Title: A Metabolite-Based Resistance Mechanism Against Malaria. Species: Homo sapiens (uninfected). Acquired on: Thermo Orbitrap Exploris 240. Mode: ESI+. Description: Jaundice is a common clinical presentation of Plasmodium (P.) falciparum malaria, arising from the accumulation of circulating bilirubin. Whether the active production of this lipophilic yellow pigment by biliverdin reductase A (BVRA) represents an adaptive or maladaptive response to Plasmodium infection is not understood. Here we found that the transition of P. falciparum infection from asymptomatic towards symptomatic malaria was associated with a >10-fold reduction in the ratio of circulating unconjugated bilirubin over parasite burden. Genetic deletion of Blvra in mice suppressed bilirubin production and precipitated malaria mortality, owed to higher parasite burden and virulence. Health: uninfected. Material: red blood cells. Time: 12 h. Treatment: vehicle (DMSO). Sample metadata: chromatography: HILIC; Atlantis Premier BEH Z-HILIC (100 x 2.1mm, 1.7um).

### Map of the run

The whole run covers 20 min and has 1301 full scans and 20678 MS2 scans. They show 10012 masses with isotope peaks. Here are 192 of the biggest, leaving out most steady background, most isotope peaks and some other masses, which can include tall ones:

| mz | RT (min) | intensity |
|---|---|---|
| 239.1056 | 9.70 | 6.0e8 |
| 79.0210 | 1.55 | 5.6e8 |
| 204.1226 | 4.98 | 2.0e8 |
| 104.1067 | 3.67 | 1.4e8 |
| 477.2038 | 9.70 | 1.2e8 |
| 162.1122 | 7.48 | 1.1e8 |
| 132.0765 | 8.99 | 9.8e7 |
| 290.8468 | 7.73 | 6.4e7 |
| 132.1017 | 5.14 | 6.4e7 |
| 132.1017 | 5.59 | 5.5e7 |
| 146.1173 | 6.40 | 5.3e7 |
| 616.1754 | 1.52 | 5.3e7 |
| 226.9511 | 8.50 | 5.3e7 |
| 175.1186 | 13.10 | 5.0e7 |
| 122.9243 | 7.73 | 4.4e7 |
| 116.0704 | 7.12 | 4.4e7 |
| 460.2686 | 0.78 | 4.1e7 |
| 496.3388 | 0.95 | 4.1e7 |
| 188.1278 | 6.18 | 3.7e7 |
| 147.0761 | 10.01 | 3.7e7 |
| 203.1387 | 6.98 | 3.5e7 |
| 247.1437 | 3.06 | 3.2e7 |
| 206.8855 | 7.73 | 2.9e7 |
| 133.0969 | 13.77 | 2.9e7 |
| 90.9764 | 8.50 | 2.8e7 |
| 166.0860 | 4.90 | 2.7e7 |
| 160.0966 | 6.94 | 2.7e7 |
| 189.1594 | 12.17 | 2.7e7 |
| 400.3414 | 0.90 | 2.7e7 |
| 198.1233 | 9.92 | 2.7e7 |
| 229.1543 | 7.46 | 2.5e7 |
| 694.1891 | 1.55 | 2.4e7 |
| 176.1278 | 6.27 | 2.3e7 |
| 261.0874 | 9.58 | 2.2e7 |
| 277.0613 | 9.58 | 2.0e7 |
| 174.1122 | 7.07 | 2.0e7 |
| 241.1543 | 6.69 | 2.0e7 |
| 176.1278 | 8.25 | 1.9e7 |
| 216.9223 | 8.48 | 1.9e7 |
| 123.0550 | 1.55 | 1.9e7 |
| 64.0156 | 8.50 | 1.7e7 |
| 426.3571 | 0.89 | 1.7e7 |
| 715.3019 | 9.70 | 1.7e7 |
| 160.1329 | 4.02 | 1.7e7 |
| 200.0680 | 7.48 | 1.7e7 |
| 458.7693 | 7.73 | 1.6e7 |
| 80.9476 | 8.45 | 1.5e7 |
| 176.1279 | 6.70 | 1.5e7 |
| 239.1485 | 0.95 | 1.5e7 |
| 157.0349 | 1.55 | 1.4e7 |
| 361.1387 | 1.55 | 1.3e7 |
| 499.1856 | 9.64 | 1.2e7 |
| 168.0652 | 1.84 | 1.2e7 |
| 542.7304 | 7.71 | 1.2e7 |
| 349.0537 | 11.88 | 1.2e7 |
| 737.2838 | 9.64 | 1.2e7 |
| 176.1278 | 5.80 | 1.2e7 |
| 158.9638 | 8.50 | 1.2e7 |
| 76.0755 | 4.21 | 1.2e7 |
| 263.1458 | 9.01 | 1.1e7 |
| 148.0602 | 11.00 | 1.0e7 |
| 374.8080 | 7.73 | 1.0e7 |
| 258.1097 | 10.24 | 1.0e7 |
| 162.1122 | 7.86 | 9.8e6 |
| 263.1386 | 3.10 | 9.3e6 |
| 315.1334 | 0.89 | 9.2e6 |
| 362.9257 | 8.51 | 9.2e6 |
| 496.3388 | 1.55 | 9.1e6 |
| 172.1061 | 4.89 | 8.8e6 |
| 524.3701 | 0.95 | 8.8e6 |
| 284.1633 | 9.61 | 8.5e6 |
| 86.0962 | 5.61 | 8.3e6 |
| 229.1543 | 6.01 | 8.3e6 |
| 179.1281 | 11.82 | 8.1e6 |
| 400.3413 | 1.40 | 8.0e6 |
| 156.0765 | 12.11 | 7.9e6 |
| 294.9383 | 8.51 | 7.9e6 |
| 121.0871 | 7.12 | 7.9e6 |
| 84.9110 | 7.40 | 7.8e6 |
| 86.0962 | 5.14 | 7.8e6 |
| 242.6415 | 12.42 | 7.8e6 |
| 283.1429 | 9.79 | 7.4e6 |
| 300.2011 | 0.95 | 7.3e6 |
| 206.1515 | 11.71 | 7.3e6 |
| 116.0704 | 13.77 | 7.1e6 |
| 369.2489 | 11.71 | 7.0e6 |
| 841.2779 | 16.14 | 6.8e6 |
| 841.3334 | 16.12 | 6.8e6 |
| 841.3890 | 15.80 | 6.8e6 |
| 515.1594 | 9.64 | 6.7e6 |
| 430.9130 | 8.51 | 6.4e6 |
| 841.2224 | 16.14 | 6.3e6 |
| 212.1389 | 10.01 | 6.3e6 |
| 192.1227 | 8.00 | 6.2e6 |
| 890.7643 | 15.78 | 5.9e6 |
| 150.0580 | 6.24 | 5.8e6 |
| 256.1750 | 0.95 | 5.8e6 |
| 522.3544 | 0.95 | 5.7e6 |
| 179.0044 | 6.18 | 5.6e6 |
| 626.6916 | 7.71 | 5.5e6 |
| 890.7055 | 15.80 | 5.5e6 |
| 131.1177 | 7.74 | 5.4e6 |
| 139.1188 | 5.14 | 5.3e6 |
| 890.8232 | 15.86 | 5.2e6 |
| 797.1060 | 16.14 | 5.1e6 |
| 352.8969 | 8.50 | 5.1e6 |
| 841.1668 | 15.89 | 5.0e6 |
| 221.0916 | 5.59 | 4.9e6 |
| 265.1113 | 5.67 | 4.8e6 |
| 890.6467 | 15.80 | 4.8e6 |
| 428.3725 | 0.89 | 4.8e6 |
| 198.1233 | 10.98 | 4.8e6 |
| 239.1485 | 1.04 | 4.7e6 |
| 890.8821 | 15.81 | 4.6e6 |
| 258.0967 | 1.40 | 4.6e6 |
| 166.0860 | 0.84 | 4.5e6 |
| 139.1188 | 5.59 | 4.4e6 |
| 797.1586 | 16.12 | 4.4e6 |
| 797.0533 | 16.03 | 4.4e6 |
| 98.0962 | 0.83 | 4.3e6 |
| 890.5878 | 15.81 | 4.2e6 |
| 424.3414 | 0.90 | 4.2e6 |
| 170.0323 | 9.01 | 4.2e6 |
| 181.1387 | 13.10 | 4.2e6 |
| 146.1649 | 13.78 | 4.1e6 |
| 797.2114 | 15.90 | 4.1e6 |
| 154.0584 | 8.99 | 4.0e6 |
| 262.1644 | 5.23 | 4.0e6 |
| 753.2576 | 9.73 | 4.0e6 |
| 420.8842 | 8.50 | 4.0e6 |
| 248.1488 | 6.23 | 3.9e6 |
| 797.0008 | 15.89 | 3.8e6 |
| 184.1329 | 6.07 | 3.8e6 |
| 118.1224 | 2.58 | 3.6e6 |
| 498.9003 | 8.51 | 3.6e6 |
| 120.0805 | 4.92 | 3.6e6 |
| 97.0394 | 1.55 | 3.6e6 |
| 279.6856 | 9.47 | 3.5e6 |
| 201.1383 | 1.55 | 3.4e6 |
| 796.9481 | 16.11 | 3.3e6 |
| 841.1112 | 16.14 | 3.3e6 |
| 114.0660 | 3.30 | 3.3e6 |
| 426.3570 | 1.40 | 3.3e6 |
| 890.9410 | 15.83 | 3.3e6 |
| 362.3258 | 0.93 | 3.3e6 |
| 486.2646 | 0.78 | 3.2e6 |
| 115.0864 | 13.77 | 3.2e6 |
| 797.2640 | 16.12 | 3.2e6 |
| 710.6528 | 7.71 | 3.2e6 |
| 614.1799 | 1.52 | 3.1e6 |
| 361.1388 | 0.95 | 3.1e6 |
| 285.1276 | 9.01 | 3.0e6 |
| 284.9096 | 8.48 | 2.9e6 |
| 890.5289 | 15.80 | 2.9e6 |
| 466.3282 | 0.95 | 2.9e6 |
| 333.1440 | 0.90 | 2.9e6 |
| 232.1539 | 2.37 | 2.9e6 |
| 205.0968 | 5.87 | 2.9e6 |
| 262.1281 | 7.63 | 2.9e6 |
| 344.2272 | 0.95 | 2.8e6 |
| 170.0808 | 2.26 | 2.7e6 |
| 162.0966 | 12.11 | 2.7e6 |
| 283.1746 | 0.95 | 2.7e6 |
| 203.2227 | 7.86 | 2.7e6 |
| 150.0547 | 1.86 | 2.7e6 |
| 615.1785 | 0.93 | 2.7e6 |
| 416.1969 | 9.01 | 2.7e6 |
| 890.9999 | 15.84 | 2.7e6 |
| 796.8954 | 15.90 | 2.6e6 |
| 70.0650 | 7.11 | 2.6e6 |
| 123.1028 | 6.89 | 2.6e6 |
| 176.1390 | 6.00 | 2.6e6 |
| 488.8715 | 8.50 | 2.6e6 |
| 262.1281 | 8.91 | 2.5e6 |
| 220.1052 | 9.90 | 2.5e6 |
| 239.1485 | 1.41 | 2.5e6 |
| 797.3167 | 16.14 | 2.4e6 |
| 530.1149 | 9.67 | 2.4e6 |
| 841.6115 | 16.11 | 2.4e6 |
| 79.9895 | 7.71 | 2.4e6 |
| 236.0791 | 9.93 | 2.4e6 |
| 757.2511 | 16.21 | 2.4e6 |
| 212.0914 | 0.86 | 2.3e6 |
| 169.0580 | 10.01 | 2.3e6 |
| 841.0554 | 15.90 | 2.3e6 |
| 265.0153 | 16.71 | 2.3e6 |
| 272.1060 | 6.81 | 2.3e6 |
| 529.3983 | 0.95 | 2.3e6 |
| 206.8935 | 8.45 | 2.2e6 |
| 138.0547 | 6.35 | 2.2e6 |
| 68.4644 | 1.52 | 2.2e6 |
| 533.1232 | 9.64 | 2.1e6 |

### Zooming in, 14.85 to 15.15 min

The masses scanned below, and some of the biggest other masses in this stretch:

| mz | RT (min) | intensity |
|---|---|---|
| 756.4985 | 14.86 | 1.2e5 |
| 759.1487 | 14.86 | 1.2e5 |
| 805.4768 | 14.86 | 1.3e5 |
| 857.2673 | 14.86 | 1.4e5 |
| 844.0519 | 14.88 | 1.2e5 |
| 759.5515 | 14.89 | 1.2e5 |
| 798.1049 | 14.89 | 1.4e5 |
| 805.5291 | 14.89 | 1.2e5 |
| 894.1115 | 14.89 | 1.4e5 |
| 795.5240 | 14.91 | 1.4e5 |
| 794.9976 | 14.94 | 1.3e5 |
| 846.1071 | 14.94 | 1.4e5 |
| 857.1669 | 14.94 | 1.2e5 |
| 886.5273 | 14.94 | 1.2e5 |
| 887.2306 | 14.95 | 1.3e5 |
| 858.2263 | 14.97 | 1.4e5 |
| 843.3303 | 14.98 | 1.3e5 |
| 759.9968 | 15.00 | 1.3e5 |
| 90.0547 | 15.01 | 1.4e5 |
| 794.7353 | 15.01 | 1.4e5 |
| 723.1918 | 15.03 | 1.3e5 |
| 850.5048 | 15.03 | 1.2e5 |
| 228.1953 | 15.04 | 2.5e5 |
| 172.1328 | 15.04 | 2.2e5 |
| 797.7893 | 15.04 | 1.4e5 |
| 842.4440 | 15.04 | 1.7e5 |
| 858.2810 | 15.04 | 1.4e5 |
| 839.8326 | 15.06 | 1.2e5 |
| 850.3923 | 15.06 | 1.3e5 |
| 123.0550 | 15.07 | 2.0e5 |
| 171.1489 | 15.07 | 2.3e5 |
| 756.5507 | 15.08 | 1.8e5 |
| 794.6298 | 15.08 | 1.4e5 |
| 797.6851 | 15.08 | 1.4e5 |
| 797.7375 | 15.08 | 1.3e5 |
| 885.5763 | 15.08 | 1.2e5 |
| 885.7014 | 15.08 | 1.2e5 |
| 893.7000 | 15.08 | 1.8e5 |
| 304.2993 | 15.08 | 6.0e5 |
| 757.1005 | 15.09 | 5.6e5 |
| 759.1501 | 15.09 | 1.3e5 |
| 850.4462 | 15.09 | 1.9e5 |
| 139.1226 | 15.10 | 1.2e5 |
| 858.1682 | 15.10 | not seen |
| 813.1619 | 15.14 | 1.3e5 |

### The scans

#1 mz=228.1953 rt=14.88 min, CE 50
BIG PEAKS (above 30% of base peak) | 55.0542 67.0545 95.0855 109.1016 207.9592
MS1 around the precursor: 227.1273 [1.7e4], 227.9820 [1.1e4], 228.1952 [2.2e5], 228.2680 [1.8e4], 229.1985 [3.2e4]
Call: Ion formula C13H26NO2+; adduct and structure open. Estimated probability 0.99.
Peak assignments: m/z 55.0542 C4H7+; m/z 67.0545 C5H7+; m/z 95.0855 C7H11+; m/z 109.1016 C8H13+

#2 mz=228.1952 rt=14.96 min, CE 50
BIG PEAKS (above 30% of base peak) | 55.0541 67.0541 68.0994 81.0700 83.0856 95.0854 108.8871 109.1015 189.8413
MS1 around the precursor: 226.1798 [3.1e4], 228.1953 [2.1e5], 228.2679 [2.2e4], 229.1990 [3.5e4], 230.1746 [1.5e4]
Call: Ion formula C13H26NO2+; adduct and structure open. Estimated probability 1.00.
Peak assignments: m/z 55.0541 C4H7+; m/z 67.0541 C5H7+; m/z 81.0700 C6H9+; m/z 83.0856 C6H11+; m/z 95.0854 C7H11+; m/z 109.1015 C8H13+

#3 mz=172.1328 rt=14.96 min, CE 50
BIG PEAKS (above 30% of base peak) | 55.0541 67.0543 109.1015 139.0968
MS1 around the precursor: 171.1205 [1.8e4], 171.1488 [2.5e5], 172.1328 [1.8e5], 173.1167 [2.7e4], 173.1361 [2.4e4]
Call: Ion formula C9H18NO2+; adduct and structure open. Estimated probability 1.00.
Peak assignments: m/z 55.0541 C4H7+; m/z 67.0543 C5H7+; m/z 109.1015 C8H13+

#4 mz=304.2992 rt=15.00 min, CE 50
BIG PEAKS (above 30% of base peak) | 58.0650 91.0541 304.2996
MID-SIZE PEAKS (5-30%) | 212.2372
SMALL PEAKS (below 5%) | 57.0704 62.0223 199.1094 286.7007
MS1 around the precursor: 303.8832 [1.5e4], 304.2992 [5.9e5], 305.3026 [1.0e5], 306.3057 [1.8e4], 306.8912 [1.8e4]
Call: Ion formula C21H38N+; adduct and structure open. Estimated probability 1.00.
Peak assignments: m/z 58.0650 C3H8N+; m/z 91.0541 C7H7+; m/z 212.2372 C14H30N+; m/z 304.2996 C21H38N+ precursor

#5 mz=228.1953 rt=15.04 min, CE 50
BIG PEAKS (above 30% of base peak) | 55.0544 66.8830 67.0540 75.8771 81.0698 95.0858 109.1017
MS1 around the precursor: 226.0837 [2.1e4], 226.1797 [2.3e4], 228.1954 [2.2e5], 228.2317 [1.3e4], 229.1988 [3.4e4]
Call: Ion formula C13H26NO2+; adduct and structure open. Estimated probability 1.00.
Peak assignments: m/z 55.0544 C4H7+; m/z 67.0540 C5H7+; m/z 81.0698 C6H9+; m/z 95.0858 C7H11+; m/z 109.1017 C8H13+

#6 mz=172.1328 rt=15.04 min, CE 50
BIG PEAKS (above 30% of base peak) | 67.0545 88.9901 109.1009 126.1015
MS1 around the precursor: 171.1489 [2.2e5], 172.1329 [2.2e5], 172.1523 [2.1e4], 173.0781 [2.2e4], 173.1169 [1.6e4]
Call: Ion formula C9H18NO2+; adduct and structure open. Estimated probability 1.00. Class: Carboxylic acids and derivatives.
Peak assignments: m/z 67.0545 C5H7+; m/z 109.1009 C8H13+

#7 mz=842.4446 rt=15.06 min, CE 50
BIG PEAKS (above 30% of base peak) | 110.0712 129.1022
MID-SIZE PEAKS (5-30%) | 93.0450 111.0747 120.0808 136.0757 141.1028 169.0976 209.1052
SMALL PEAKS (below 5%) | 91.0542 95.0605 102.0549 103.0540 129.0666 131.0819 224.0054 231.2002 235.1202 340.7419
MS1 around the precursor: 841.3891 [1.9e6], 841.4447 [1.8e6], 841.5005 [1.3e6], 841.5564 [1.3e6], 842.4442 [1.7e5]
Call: Fragments with one fitting formula: 136.0757 C8H10NO+, 129.1022 C6H13N2O+, 120.0808 C8H10N+, 110.0712 C5H8N3+, 93.0450 C5H5N2+. Commonly read as 120.0808 (phenylalanine immonium), 110.0712 (histidine immonium), though other structures fit. The spectrum may be mixed.

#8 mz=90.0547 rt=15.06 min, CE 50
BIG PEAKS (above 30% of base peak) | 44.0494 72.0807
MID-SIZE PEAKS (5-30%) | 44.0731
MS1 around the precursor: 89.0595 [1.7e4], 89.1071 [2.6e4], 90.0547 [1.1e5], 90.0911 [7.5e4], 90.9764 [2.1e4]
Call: Ion C3H8NO2+, likely [M+H]+ of C3H7NO2; structure open. Estimated probability 0.76.
Structure candidates for C3H7NO2 [M+H]+, most likely first: Sarcosine, CNCC(=O)O 0.34; Alanine, CC(N)C(=O)O 0.03; other 0.63
Peak assignments: m/z 44.0494 C2H6N+

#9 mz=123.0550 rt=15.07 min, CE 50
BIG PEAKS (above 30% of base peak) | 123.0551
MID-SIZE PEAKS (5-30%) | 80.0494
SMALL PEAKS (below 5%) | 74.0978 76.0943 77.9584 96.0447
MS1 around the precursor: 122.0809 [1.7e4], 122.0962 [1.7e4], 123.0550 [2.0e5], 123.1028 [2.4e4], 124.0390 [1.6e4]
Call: Ion C6H7N2O+, likely [M+H]+ of C6H6N2O; structure open. Estimated probability 0.98.
Peak assignments: m/z 80.0494 C5H6N+; m/z 96.0447 C5H6NO+; m/z 123.0551 C6H7N2O+ precursor

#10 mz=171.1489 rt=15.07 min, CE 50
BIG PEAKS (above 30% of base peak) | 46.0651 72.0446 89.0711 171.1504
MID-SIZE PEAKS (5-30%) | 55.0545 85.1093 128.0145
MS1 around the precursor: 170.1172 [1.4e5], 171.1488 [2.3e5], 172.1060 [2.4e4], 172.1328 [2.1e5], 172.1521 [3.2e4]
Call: 3-Cyclohexyl-1,1-dimethylurea, CN(C)C(=O)NC1CCCCC1; C9H18N2O, [M+H]+. No standard was run. Estimated probability 0.90.
Structure candidates for C9H18N2O [M+H]+, most likely first: 3-Cyclohexyl-1,1-dimethylurea, CN(C)C(=O)NC1CCCCC1 0.90; other 0.10
Peak assignments: m/z 46.0651 C2H8N+; m/z 55.0545 C4H7+; m/z 72.0446 C3H6NO+; m/z 89.0711 C3H9N2O+; m/z 171.1504 C9H19N2O+ precursor

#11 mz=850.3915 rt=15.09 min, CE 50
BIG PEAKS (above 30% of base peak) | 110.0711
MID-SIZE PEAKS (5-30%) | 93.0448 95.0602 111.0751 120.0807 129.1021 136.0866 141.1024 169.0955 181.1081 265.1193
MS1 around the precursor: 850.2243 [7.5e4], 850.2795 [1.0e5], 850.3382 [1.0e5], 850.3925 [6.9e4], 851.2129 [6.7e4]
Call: Fragments with one fitting formula: 141.1024 C7H13N2O+, 136.0866 C7H10N3+, 129.1021 C6H13N2O+, 120.0807 C8H10N+, 110.0711 C5H8N3+, 95.0602 C5H7N2+, 93.0448 C5H5N2+. Commonly read as 120.0807 (phenylalanine immonium), 110.0711 (histidine immonium), though other structures fit. The spectrum may be mixed.

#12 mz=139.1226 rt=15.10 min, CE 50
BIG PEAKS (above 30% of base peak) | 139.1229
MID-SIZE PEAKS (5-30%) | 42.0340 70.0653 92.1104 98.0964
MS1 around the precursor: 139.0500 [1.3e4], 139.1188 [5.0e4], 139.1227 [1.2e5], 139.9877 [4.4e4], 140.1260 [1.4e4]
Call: Ion formula C8H15N2+; adduct and structure open. Estimated probability 0.98.
Peak assignments: m/z 42.0340 C2H4N+; m/z 70.0653 C4H8N+; m/z 98.0964 C6H12N+; m/z 139.1229 C8H15N2+ precursor

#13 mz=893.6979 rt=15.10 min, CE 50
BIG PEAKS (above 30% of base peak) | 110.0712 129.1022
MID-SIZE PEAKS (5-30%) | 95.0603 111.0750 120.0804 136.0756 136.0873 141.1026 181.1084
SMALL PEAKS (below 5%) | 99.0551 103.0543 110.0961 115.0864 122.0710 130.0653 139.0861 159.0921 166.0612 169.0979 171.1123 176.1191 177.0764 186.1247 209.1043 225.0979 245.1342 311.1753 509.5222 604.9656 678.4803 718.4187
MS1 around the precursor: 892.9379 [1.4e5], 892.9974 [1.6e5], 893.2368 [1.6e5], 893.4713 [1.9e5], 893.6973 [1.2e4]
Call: Fragments with one fitting formula: 141.1026 C7H13N2O+, 136.0756 C8H10NO+, 129.1022 C6H13N2O+, 120.0804 C8H10N+, 110.0712 C5H8N3+, 95.0603 C5H7N2+. Commonly read as 120.0804 (phenylalanine immonium), 110.0712 (histidine immonium), though other structures fit. The spectrum may be mixed.

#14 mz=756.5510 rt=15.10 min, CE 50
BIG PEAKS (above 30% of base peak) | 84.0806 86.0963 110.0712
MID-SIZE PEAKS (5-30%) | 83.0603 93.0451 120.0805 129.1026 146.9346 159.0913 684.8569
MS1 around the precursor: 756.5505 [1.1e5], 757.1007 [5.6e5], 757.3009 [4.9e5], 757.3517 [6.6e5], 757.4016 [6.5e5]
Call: Fragments with one fitting formula: 159.0913 C10H11N2+, 120.0805 C8H10N+, 110.0712 C5H8N3+, 93.0451 C5H5N2+, 86.0963 C5H12N+, 84.0806 C5H10N+, 83.0603 C4H7N2+. Commonly read as 120.0805 (phenylalanine immonium), 110.0712 (histidine immonium), 86.0963 (leucine or isoleucine immonium), though other structures fit. The spectrum may be mixed.

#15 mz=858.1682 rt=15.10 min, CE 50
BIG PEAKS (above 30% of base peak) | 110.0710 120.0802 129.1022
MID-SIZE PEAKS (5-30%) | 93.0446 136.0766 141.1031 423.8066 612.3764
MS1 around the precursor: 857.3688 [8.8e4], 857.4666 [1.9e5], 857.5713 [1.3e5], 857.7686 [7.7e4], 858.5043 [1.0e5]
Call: Fragments with one fitting formula: 129.1022 C6H13N2O+, 120.0802 C8H10N+, 110.0710 C5H8N3+, 93.0446 C5H5N2+. Commonly read as 120.0802 (phenylalanine immonium), 110.0710 (histidine immonium), though other structures fit.

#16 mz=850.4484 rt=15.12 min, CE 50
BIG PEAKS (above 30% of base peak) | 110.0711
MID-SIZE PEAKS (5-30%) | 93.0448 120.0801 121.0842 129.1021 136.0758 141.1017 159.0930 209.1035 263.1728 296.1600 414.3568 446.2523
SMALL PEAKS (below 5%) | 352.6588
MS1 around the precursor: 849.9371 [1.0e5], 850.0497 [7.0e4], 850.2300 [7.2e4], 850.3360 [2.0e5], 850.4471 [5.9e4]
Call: Fragments with one fitting formula: 141.1017 C7H13N2O+, 136.0758 C8H10NO+, 129.1021 C6H13N2O+, 110.0711 C5H8N3+, 93.0448 C5H5N2+. Commonly read as 110.0711 (histidine immonium), though other structures fit. The spectrum may be mixed.

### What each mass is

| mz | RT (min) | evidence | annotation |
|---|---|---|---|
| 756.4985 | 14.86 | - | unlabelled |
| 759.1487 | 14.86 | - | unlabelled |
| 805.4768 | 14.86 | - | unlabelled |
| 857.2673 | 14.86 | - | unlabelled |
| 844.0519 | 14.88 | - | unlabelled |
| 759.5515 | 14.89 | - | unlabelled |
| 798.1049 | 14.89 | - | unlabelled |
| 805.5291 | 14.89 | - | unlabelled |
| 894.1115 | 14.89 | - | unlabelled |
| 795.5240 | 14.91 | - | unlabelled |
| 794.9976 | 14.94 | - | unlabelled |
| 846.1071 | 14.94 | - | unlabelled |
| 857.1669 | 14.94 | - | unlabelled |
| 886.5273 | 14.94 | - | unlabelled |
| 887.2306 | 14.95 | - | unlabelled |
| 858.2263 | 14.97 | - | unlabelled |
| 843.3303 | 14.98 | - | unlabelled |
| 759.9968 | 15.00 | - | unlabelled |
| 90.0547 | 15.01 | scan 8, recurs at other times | probably C3H7NO2 [M+H]+ (perhaps background, or a peak's tail) |
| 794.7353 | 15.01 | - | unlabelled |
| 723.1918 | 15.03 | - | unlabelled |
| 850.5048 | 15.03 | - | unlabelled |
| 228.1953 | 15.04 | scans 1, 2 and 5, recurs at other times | C13H26NO2+ (perhaps background, or a peak's tail) |
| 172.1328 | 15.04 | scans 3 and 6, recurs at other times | C9H18NO2+ (perhaps background, or a peak's tail) |
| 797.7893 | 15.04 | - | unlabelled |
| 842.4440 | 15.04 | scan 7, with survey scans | probably an isotope peak of 841.9412 |
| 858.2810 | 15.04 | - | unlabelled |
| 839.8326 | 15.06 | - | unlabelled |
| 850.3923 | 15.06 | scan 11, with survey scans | probably an isotope peak of 850.0572 |
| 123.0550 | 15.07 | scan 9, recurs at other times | probably C6H6N2O [M+H]+ (perhaps background, or a peak's tail) |
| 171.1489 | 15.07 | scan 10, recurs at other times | 3-Cyclohexyl-1,1-dimethylurea, C9H18N2O [M+H]+ (perhaps background, or a peak's tail) |
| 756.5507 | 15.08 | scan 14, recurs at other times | unlabelled (perhaps background, or a peak's tail) |
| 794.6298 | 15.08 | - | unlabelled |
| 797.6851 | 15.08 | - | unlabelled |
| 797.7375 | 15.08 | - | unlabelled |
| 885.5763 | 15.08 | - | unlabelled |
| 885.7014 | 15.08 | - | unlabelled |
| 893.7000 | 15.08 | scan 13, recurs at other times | unlabelled (perhaps background, or a peak's tail) |
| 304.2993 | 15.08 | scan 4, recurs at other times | C21H38N+ (perhaps background, or a peak's tail) |
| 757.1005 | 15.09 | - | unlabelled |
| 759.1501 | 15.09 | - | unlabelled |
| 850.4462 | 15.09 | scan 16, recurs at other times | unlabelled (perhaps background, or a peak's tail) |
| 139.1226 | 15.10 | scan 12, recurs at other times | C8H15N2+ (perhaps background, or a peak's tail) |
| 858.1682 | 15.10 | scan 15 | unlabelled |
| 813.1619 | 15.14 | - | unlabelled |